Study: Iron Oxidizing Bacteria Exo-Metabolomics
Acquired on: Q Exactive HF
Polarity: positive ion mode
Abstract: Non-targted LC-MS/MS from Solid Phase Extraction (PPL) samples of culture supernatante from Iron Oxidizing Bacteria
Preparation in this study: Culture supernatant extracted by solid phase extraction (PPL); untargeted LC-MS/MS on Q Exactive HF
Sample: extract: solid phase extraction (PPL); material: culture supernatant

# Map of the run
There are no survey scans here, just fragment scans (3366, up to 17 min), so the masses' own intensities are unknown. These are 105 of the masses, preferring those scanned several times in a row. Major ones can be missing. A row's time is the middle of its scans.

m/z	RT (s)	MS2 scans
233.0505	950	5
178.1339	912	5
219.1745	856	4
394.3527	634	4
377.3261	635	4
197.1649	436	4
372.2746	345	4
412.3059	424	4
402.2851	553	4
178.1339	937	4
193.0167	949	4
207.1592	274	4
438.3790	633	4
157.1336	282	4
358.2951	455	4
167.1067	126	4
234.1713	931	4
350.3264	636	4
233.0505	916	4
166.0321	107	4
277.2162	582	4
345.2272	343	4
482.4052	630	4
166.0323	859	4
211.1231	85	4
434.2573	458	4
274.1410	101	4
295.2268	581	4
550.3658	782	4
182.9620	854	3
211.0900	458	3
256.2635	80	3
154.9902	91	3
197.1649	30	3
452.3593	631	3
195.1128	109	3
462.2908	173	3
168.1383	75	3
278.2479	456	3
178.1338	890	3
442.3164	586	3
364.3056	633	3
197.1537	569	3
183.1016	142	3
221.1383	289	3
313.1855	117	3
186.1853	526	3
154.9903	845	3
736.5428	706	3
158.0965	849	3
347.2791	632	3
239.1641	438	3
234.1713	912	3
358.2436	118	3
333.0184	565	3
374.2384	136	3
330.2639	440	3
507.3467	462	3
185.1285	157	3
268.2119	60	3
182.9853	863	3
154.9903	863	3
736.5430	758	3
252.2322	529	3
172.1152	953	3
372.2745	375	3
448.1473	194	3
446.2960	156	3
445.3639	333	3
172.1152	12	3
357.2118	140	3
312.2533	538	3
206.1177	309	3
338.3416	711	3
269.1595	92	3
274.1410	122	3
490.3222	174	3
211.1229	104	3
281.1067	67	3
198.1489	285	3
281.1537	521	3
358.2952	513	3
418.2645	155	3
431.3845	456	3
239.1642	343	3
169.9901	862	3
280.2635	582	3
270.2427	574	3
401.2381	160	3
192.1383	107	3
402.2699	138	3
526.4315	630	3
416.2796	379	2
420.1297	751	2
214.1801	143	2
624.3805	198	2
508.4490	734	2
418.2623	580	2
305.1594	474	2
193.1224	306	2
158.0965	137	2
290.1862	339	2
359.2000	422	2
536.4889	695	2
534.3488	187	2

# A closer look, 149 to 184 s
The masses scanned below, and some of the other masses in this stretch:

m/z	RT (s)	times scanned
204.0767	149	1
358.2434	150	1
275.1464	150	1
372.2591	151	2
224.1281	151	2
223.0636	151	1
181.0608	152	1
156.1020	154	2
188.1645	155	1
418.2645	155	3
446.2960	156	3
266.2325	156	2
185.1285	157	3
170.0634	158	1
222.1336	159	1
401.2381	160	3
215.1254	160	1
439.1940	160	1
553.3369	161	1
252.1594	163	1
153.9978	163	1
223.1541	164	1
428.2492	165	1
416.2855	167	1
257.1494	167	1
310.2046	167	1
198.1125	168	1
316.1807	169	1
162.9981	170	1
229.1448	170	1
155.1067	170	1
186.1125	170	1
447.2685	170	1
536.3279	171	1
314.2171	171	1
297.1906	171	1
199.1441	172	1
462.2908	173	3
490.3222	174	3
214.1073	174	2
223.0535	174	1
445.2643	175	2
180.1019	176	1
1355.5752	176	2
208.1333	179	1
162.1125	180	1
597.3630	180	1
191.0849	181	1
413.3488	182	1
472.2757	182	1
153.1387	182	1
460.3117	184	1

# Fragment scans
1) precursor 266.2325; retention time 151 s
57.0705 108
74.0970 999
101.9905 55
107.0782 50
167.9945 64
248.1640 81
By mass alone: 74.0970 C4H12N+, 57.0705 C4H9+.

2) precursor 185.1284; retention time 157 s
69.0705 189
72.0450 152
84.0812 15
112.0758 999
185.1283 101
Likely formula C9H16N2O2 ([M+H]+, ion C9H17N2O2+). Confidence 0.85.
Assigned peaks: 69.0705 C5H9+ (loss of C4H8N2O2); 72.0450 C3H6NO+ (loss of C6H11NO); 112.0758 C6H10NO+ (loss of C3H7NO); 185.1283 C9H17N2O2+ (precursor)
Chance of each structure for C9H16N2O2 [M+H]+: N,N-dimethyl-2-oxo-2-piperidin-1-ylacetamide, CN(C)C(=O)C(=O)N1CCCCC1 11%; CN(C)C(=O)C1CCCCC(=O)N1 (in silico) 3%; not listed 86%

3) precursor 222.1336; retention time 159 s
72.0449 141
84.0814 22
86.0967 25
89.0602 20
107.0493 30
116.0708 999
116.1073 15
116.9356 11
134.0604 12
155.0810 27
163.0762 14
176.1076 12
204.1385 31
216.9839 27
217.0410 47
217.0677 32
Ion formula probably C9H20NO5+. Confidence 0.68.
Assigned peaks: 72.0449 C3H6NO+ (loss of C6H14O4); 116.0708 C5H10NO2+ (loss of C4H10O3)
Chance of each structure for C9H19NO5 [M+H]+: 2-[2-(2-hydroxyethoxy)ethoxy]ethyl N,N-dimethylcarbamate, CN(C)C(=O)OCCOCCOCCO 38%; 2-[2-(2-hydroxyethoxy)ethoxy]ethyl 2-(methylamino)acetate, CNCC(=O)OCCOCCOCCO 8%; 2-[2-(2-hydroxyethoxy)ethoxy]ethyl (2S)-2-aminopropanoate, CC(N)C(=O)OCCOCCOCCO 6%; not listed 48%

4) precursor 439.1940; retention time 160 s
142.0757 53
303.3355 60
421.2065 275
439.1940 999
Composition C17H36KO10+; not identified further. This ion alone may not settle the call.

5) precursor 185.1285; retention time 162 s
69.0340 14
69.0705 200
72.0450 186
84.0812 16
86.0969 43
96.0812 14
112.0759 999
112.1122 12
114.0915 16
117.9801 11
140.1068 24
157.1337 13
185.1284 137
Composition C9H17N2O2+; not identified further. Confidence 1.00.
Assigned peaks: 69.0705 C5H9+ (loss of C4H8N2O2); 72.0450 C3H6NO+ (loss of C6H11NO); 86.0969 C5H12N+ (loss of C4H5NO2); 112.0759 C6H10NO+ (loss of C3H7NO); 185.1284 C9H17N2O2+ (precursor)

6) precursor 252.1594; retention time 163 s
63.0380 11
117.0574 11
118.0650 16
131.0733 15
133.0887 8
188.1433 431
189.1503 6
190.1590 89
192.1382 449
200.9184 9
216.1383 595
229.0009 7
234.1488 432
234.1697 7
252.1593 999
Likely formula C14H21NO3 ([M+H]+, ion C14H22NO3+). Confidence 0.97.
Assigned peaks: 188.1433 C13H18N+ (loss of CH2O2 + H2O); 190.1590 C13H20N+ (loss of CH2O3); 192.1382 C12H18NO+ (loss of C2H4O2); 216.1383 C14H18NO+ (loss of 2 H2O); 234.1488 C14H20NO2+ (loss of H2O); 252.1593 C14H22NO3+ (precursor)

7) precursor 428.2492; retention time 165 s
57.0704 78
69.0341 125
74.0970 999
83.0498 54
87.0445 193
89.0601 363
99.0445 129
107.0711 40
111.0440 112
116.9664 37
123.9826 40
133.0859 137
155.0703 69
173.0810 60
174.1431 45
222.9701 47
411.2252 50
Formula only (level 4): ion C18H38NO10+; adduct uncertain.
Assigned peaks: 57.0704 C4H9+; 69.0341 C4H5O+; 83.0498 C5H7O+; 87.0445 C4H7O2+; 89.0601 C4H9O2+; 99.0445 C5H7O2+; 111.0440 C6H7O2+; 133.0859 C6H13O3+; 155.0703 C8H11O3+; 173.0810 C8H13O4+

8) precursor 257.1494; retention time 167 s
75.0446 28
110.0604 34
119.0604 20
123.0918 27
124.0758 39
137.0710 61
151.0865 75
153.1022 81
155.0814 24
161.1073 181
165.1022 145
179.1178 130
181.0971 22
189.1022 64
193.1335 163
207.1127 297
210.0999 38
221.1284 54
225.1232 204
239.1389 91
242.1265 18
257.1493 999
Likely formula C12H20N2O4 ([M+H]+, ion C12H21N2O4+). Confidence 0.99.
Assigned peaks: 75.0446 C3H7O2+ (loss of C9H14N2O2); 110.0604 C6H8NO+ (loss of C6H13NO3); 119.0604 C7H7N2+; 123.0918 C7H11N2+ (loss of C5H10O4); 124.0758 C7H10NO+ (loss of C5H11NO3); 137.0710 C7H9N2O+ (loss of C5H12O3); 151.0865 C8H11N2O+ (loss of C4H10O3); 153.1022 C8H13N2O+ (loss of C4H8O3); 155.0814 C7H11N2O2+ (loss of C5H10O2); 161.1073 C10H13N2+; 165.1022 C9H13N2O+ (loss of C3H8O3); 179.1178 C10H15N2O+ (loss of C2H6O3); 181.0971 C9H13N2O2+ (loss of C3H8O2); 189.1022 C11H13N2O+; 193.1335 C11H17N2O+ (loss of CH2O2 + H2O); 207.1127 C11H15N2O2+; 210.0999 C10H14N2O3+•; 221.1284 C12H17N2O2+ (loss of 2 H2O); 225.1232 C11H17N2O3+ (loss of CH4O); 239.1389 C12H19N2O3+ (loss of H2O); 257.1493 C12H21N2O4+ (precursor)

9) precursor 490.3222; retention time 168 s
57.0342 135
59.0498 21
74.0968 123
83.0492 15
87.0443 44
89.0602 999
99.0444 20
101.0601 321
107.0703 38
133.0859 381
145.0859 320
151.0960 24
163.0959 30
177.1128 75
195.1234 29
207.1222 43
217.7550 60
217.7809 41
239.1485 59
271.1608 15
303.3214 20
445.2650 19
Likely formula C21H44O11 ([M+NH4]+, ion C21H48NO11+). Confidence 0.89.
Assigned peaks: 57.0342 C3H5O+; 87.0443 C4H7O2+; 89.0602 C4H9O2+; 101.0601 C5H9O2+; 133.0859 C6H13O3+; 145.0859 C7H13O3+; 177.1128 C8H17O4+

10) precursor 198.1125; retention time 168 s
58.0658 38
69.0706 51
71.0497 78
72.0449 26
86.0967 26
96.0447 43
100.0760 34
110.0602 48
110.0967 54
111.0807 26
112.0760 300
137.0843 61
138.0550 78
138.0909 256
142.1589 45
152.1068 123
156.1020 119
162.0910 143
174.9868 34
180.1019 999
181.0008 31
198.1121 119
Composition C10H16NO3+; not identified further. Confidence 1.00.
Assigned peaks: 69.0706 C5H9+ (loss of C5H7NO3); 71.0497 C4H7O+ (loss of C6H9NO2); 96.0447 C5H6NO+ (loss of C5H10O2); 110.0602 C6H8NO+ (loss of C4H8O2); 110.0967 C7H12N+ (loss of C3H4O3); 112.0760 C6H10NO+ (loss of C4H6O2); 138.0550 C7H8NO2+ (loss of C3H8O); 138.0909 C8H12NO+ (loss of C2H4O2); 152.1068 C9H14NO+ (loss of CH2O2); 156.1020 C8H14NO2+ (loss of C2H2O); 162.0910 C10H12NO+ (loss of 2 H2O); 180.1019 C10H14NO2+ (loss of H2O); 198.1121 C10H16NO3+ (precursor)

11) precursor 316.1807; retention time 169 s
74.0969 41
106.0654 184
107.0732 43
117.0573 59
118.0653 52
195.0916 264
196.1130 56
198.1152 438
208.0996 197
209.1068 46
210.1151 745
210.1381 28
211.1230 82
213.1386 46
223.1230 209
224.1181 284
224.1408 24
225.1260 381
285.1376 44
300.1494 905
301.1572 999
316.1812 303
Ion formula probably C21H22N3+. Confidence 0.77.
Assigned peaks: 74.0969 C4H12N+; 106.0654 C7H8N+; 118.0653 C8H8N+ (loss of C13H14N2); 195.0916 C13H11N2+ (loss of C8H11N); 196.1130 C14H14N+ (loss of C7H8N2); 198.1152 C13H14N2+•; 208.0996 C14H12N2+•; 210.1151 C14H14N2+•; 211.1230 C14H15N2+ (loss of C7H7N); 213.1386 C14H17N2+ (loss of C7H5N); 223.1230 C15H15N2+ (loss of C6H7N); 224.1181 C14H14N3+ (loss of C7H8); 225.1260 C14H15N3+•; 300.1494 C20H18N3+ (loss of CH4); 301.1572 C20H19N3+•; 316.1812 C21H22N3+ (precursor)
Chance of each structure for C21H21N3 [M+H]+: CC1=CC(=C(c2ccc(N)cc2)c2ccc(N)c(C)c2)C=CC1=N 27%; CN=C1C=CC(=C(c2ccc(N)cc2)c2ccc(NC)cc2)C=C1 4%; not listed 69%

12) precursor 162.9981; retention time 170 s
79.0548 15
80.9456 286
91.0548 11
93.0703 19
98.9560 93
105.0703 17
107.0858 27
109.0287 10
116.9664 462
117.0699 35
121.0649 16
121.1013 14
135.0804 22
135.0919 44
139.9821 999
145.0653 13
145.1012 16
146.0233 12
Reads as inorganic or metal-containing ion. Confidence 0.80.

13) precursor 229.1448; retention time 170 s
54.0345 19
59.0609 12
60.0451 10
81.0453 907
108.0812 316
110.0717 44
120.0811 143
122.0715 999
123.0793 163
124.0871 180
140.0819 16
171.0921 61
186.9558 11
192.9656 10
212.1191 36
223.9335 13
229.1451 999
Likely formula C13H16N4 ([M+H]+, ion C13H17N4+). Confidence 0.87.
Assigned peaks: 81.0453 C4H5N2+ (loss of C9H12N2); 108.0812 C7H10N+ (loss of C6H7N3); 110.0717 C5H8N3+ (loss of C8H9N); 120.0811 C8H10N+ (loss of C5H7N3); 122.0715 C6H8N3+ (loss of C7H9N); 123.0793 C6H9N3+•; 124.0871 C6H10N3+ (loss of C7H7N); 171.0921 C11H11N2+ (loss of C2H6N2); 229.1451 C13H17N4+ (precursor)
Chance of each structure for C13H16N4 [M+H]+: Cc1ncc(CN(C)c2ccccc2)c(N)n1 (in silico) 8%; 2-methyl-5-[(2-methylanilino)methyl]pyrimidin-4-amine, Cc1ncc(CNc2ccccc2C)c(N)n1 3%; not listed 89%

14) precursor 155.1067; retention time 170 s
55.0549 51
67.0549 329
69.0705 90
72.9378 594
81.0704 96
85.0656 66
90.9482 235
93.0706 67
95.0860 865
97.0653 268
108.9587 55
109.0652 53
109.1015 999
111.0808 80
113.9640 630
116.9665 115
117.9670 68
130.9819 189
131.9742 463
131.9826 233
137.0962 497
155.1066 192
Composition C9H15O2+; not identified further. Confidence 1.00.
Assigned peaks: 55.0549 C4H7+ (loss of C5H8O2); 67.0549 C5H7+ (loss of C4H8O2); 69.0705 C5H9+ (loss of C4H6O2); 81.0704 C6H9+ (loss of C3H6O2); 85.0656 C5H9O+ (loss of C4H6O); 93.0706 C7H9+ (loss of C2H6O2); 95.0860 C7H11+ (loss of C2H4O2); 97.0653 C6H9O+ (loss of C3H6O); 109.0652 C7H9O+ (loss of C2H6O); 109.1015 C8H13+ (loss of CH2O2); 111.0808 C7H11O+ (loss of C2H4O); 137.0962 C9H13O+ (loss of H2O); 155.1066 C9H15O2+ (precursor)
Chance of each structure: 5-pentyl-3H-furan-2-one, CCCCCC1=CCC(=O)O1 as [M+H]+ 9%; 4-oxononanoic acid, CCCCCC(=O)CCC(=O)O as [M+H-H2O]+ 6%; not listed 85%

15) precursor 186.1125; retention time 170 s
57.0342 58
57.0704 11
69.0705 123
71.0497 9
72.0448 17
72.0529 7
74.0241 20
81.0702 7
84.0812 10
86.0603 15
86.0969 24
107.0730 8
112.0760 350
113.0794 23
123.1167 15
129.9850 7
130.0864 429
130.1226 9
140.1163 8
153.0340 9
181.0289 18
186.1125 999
Likely formula C9H15NO3 ([M+H]+, ion C9H16NO3+). Confidence 0.85.
Assigned peaks: 57.0342 C3H5O+ (loss of C6H11NO2); 69.0705 C5H9+ (loss of C4H7NO3); 74.0241 C2H4NO2+ (loss of C7H12O); 86.0969 C5H12N+ (loss of C4H4O3); 112.0760 C6H10NO+ (loss of C3H6O2); 130.0864 C6H12NO2+ (loss of C3H4O); 186.1125 C9H16NO3+ (precursor)

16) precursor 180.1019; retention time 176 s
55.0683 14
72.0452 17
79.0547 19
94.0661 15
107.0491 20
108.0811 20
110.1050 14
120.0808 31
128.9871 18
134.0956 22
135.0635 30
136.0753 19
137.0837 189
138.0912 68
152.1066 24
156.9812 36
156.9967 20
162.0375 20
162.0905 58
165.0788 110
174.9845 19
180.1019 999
Likely formula C10H13NO2 ([M+H]+, ion C10H14NO2+). Confidence 0.78.
Assigned peaks: 72.0452 C3H6NO+ (loss of C7H8O); 79.0547 C6H7+ (loss of C4H7NO2); 94.0661 C6H8N+ (loss of C4H6O2); 107.0491 C7H7O+ (loss of C3H7NO); 108.0811 C7H10N+ (loss of C3H4O2); 120.0808 C8H10N+ (loss of C2H4O2); 136.0753 C8H10NO+ (loss of C2H4O); 137.0837 C8H11NO+•; 138.0912 C8H12NO+ (loss of C2H2O); 152.1066 C9H14NO+ (loss of CO); 165.0788 C9H11NO2+•; 180.1019 C10H14NO2+ (precursor)
Chance of each structure for C10H13NO2 [M+H]+: CC(O)=C1CC(=O)C2=C1CCCN2 24%; CC1=CC2OCCN(C)C2=CC1=O (in silico) 11%; not listed 65%

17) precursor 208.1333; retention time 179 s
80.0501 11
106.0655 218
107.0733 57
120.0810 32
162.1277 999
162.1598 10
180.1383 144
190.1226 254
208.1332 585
Composition C12H18NO2+; not identified further. Confidence 1.00.
Assigned peaks: 106.0655 C7H8N+ (loss of C5H10O2); 162.1277 C11H16N+ (loss of CH2O2); 180.1383 C11H18NO+ (loss of CO); 190.1226 C12H16NO+ (loss of H2O); 208.1332 C12H18NO2+ (precursor)

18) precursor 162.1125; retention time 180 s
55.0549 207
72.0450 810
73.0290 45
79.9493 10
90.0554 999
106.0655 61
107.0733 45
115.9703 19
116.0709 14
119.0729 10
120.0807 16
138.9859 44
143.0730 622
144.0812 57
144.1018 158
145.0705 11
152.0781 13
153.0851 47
Composition C7H16NO3+; not identified further. Confidence 0.98.
Assigned peaks: 55.0549 C4H7+ (loss of C3H9NO3); 72.0450 C3H6NO+ (loss of C4H10O2); 73.0290 C3H5O2+ (loss of C4H11NO); 90.0554 C3H8NO2+ (loss of C4H8O); 144.1018 C7H14NO2+ (loss of H2O)

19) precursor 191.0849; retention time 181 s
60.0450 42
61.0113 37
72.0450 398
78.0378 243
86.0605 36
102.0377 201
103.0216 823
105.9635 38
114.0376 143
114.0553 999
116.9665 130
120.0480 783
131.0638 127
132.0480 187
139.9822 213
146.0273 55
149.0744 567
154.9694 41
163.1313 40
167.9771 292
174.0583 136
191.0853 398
Composition C7H15N2O2S+; not identified further. Confidence 1.00.
Assigned peaks: 60.0450 C2H6NO+ (loss of C5H9NOS); 72.0450 C3H6NO+ (loss of C4H9NOS); 78.0378 C2H8NS+ (loss of C5H7NO2); 102.0377 C4H8NS+ (loss of C3H7NO2); 103.0216 C4H7OS+ (loss of C3H8N2O); 114.0376 C5H8NS+ (loss of C2H7NO2); 114.0553 C5H8NO2+ (loss of C2H7NS); 120.0480 C4H10NOS+ (loss of C3H5NO); 131.0638 C5H11N2S+ (loss of C2H4O2); 132.0480 C5H10NOS+ (loss of C2H5NO); 146.0273 C5H8NO2S+ (loss of C2H7N); 149.0744 C5H13N2OS+ (loss of C2H2O); 174.0583 C7H12NO2S+ (loss of NH3); 191.0853 C7H15N2O2S+ (precursor)

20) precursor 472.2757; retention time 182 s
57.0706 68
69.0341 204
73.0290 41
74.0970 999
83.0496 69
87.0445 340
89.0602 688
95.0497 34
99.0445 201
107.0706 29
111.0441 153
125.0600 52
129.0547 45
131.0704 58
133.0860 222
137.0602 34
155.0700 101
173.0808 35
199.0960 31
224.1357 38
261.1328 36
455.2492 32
Composition C20H42NO11+; not identified further. Confidence 0.97.
Assigned peaks: 57.0706 C4H9+; 69.0341 C4H5O+; 73.0290 C3H5O2+; 83.0496 C5H7O+; 87.0445 C4H7O2+; 89.0602 C4H9O2+; 99.0445 C5H7O2+; 111.0441 C6H7O2+; 125.0600 C7H9O2+; 129.0547 C6H9O3+; 131.0704 C6H11O3+; 133.0860 C6H13O3+; 155.0700 C8H11O3+

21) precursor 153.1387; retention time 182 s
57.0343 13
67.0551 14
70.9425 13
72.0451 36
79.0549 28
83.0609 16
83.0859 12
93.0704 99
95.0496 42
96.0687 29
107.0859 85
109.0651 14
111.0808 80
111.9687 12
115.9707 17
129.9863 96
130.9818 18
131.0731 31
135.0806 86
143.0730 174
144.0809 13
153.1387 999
Ion formula probably C9H17N2+.

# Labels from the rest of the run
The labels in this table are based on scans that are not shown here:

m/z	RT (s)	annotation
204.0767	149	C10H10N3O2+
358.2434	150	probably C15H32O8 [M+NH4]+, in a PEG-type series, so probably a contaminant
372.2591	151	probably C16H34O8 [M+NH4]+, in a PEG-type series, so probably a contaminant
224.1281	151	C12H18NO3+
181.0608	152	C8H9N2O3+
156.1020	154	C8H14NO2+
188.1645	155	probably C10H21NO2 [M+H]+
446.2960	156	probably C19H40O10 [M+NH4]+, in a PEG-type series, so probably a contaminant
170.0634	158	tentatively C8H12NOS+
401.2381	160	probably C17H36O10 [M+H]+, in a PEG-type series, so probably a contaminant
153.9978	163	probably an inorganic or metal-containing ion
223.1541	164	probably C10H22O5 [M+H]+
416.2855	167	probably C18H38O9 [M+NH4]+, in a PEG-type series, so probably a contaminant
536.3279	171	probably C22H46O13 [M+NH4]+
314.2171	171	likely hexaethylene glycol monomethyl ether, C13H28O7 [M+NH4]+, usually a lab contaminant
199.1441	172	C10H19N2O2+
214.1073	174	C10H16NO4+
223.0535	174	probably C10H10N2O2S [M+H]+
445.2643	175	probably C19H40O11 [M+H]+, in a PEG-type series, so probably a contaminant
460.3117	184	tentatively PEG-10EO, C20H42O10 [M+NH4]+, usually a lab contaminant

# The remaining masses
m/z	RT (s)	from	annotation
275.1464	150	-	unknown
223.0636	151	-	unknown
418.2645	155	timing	probably [M+NH4]+ of the molecule that gives 401.2381 (C17H36O10), in a PEG-type series, so probably a contaminant
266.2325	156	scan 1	unknown
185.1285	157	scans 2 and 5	probably C9H16N2O2 [M+H]+
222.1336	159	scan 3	tentatively C9H20NO5+
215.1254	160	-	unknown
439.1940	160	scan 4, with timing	probably [M+K]+ of the molecule that gives 401.2381 (C17H36O10), in a PEG-type series, so probably a contaminant
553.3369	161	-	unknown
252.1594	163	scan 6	probably C14H21NO3 [M+H]+
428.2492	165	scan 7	C18H38NO10+
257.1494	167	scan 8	probably C12H20N2O4 [M+H]+
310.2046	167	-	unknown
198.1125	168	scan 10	C10H16NO3+
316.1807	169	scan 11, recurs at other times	tentatively C21H22N3+ (perhaps background, or a peak's tail)
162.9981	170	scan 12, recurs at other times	probably an inorganic or metal-containing ion (perhaps background, or a peak's tail)
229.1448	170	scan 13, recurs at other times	probably C13H16N4 [M+H]+ (perhaps background, or a peak's tail)
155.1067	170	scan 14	C9H15O2+
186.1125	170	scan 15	probably C9H15NO3 [M+H]+
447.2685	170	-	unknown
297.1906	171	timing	probably [M+H]+ of the molecule that gives 314.2171 (likely hexaethylene glycol monomethyl ether), usually a lab contaminant
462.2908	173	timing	probably [M+NH4]+ of the molecule that gives 445.2643 (C19H40O11), in a PEG-type series, so probably a contaminant
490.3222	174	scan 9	probably C21H44O11 [M+NH4]+, in a PEG-type series, so probably a contaminant
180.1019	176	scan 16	probably C10H13NO2 [M+H]+
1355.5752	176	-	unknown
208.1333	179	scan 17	C12H18NO2+
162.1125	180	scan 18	C7H16NO3+
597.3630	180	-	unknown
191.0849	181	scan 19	C7H15N2O2S+
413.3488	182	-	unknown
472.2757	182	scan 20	C20H42NO11+, in a PEG-type series, so probably a contaminant
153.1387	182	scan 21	tentatively C9H17N2+

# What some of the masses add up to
- At 160 s, 3 masses probably come from one molecule, C17H36O10, in a PEG-type series, so probably a contaminant: 401.2381 [M+H]+, 418.2645 [M+NH4]+ and 439.1940 [M+K]+.
- At 171 s, 2 masses probably come from one molecule, likely hexaethylene glycol monomethyl ether (C13H28O7), usually a lab contaminant: 314.2171 [M+NH4]+ and 297.1906 [M+H]+.
- At 175 s, 2 masses probably come from one molecule, C19H40O11, in a PEG-type series, so probably a contaminant: 445.2643 [M+H]+ and 462.2908 [M+NH4]+.